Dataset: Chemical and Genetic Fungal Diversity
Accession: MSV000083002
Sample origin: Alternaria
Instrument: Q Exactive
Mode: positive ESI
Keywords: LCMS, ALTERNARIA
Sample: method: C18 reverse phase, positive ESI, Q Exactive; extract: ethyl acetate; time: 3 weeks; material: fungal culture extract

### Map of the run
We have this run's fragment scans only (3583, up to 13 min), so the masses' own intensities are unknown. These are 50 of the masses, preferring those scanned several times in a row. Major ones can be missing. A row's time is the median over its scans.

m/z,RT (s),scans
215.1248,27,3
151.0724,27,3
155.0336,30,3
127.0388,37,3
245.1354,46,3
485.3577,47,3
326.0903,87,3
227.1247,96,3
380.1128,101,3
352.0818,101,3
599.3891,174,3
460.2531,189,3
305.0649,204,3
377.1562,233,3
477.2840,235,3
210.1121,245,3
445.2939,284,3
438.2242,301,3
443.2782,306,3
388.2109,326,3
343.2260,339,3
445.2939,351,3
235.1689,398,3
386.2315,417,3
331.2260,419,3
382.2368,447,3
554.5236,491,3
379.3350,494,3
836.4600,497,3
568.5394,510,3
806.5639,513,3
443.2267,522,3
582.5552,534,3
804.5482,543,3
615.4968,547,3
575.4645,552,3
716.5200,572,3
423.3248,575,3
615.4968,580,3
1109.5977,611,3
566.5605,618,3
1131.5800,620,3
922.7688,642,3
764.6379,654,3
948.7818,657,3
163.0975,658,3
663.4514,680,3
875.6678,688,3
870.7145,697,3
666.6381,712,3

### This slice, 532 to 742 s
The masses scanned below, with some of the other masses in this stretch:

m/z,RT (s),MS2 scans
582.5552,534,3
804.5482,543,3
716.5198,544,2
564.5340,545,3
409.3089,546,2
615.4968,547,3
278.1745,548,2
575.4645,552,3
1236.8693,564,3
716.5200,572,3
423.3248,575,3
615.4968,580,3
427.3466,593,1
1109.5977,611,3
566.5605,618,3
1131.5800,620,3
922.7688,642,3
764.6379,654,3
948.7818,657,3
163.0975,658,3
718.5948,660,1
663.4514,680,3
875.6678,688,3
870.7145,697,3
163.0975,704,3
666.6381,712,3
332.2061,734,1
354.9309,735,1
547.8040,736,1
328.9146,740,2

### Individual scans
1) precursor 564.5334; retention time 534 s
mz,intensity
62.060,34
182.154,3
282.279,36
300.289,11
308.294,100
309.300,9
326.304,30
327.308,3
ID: Ion C36H70NO3+, likely [M+H]+ of C36H69NO3; structure open. Class: Fatty Acyls.
Candidates for C36H69NO3 [M+H]+, with the chance of each: N-hexadecanoyl-N-(2-hydroxyethyl)octadec-9-enamide, CCCCCCCCC=CCCCCCCCC(=O)N(CCO)C(=O)CCCCCCCCCCCCCCC (0.19); CCCCCCCCC=CCCCCCCCC(=O)NCCOC(=O)CCCCCCCCCCCCCCC (in silico) (0.10); CCCCCCCCC=CCCCCCCCC(=O)OCCNC(=O)CCCCCCCCCCCCCCC (in silico) (0.07); not listed (0.64)
Peak formulas, by exact mass: 62.060: C2H8NO+; 282.279: C18H36NO+; 300.289: C18H38NO2+; 308.294: C20H38NO+; 326.304: C20H40NO2+

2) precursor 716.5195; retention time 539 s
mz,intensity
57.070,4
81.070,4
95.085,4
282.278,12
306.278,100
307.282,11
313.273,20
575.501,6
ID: Lipid PE 34:2 (C39H74NO8P, [M+H]+); chains and positions are not fixed.
Peak formulas, by exact mass: 95.085: C7H11+; 282.278: C18H36NO+; 306.278: C20H36NO+; 313.273: C19H37O3+; 575.501: C37H67O4+

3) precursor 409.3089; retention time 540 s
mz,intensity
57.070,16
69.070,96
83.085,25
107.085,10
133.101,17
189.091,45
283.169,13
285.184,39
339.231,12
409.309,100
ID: Composition C28H41O2+; not identified further. Class: Steroids and steroid derivatives.
Peak formulas, by exact mass: 57.070: C4H9+; 69.070: C5H9+; 83.085: C6H11+; 107.085: C8H11+; 133.101: C10H13+; 189.091: C12H13O2+; 283.169: C19H23O2+; 285.184: C19H25O2+; 339.231: C23H31O2+ (C5H10 lost); 409.309: precursor

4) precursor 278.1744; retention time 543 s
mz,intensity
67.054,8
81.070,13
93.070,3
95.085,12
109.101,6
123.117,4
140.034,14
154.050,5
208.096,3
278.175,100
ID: Ion C16H24NO3+, likely [M+H]+ of C16H23NO3; structure open.
Candidates for C16H23NO3 [M+H]+, with the chance of each: Cordypyridone B, C=CC1(C)CC(C)CC(C)C1c1c(O)ccn(O)c1=O (0.18); CC1CC(C)C2c3c(ccn(O)c3=O)OC(C)C2(C)C1 (0.08); Asperpyridone A, COn1ccc2c(c1=O)C1C(C)CC(C)CC1C(C)O2 (0.04); Hypocrellutin A, CC1CC(C)C2c3c(ccn(O)c3=O)OC(C)(C1)C2C (0.04); Methyl pyridoxatin, C=CC1CC(C)CC(C)C1c1c(O)ccn(OC)c1=O (0.03); not listed (0.63)
Peak formulas, by exact mass: 67.054: C5H7+; 81.070: C6H9+; 93.070: C7H9+; 95.085: C7H11+; 109.101: C8H13+; 123.117: C9H15+; 140.034: C6H6NO3+; 154.050: C7H8NO3+; 208.096: C11H14NO3+ (C5H10 lost); 278.175: precursor

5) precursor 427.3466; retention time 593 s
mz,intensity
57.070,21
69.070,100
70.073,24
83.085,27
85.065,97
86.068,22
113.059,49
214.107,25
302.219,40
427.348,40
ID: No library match. No confident formula. Small ions: 113.059 C6H9O2+, 85.065 C5H9O+, 83.085 C6H11+, 69.070 C5H9+, 57.070 C4H9+.

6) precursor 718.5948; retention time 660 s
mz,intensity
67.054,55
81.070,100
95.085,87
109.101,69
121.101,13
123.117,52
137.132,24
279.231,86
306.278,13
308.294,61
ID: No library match. Formula candidates: C44H80NO6+ 0.37. Small ions: 137.132 C10H17+, 123.117 C9H15+, 109.101 C8H13+, 95.085 C7H11+, 81.070 C6H9+, 67.054 C5H7+.

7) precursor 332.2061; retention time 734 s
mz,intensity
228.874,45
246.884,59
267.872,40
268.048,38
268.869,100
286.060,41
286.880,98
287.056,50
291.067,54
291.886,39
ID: Ion formula probably C16H30NO6+. A better scan would help confirm this. Much of the strong signal is not assigned to this ion.

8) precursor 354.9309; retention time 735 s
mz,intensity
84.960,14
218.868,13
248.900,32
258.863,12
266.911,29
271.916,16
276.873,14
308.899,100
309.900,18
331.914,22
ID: Reads as inorganic or metal-containing ion.

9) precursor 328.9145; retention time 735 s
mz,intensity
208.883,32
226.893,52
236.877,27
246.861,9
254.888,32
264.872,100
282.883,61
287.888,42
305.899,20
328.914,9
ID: Reads as inorganic or metal-containing ion.

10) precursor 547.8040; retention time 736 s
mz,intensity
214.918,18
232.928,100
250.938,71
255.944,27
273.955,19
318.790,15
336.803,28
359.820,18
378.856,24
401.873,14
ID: Reads as inorganic or metal-containing ion.

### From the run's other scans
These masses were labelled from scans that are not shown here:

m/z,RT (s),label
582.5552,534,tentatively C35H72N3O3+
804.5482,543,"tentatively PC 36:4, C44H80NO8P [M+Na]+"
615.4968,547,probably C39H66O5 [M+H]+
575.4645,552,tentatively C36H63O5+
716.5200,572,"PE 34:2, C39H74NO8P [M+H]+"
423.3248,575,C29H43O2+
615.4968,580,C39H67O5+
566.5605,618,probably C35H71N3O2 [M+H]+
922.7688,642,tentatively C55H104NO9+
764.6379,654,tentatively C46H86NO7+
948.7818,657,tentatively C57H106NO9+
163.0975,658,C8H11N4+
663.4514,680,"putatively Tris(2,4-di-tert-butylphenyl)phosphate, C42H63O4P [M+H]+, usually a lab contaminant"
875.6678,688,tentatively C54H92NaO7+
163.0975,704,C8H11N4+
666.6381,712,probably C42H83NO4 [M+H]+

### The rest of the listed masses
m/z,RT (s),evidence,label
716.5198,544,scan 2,"PE 34:2, C39H74NO8P [M+H]+"
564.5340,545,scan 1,probably C36H69NO3 [M+H]+
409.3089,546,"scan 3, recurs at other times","C28H41O2+ (perhaps background, or a peak's tail)"
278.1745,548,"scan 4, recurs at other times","probably C16H23NO3 [M+H]+ (perhaps background, or a peak's tail)"
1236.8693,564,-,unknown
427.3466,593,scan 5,unknown
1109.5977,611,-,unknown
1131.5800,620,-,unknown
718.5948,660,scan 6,unknown
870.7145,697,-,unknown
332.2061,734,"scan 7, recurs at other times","tentatively C16H30NO6+ (the spectrum may be mixed) (perhaps background, or a peak's tail)"
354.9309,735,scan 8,probably an inorganic or metal-containing ion
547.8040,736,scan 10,probably an inorganic or metal-containing ion
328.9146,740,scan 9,probably an inorganic or metal-containing ion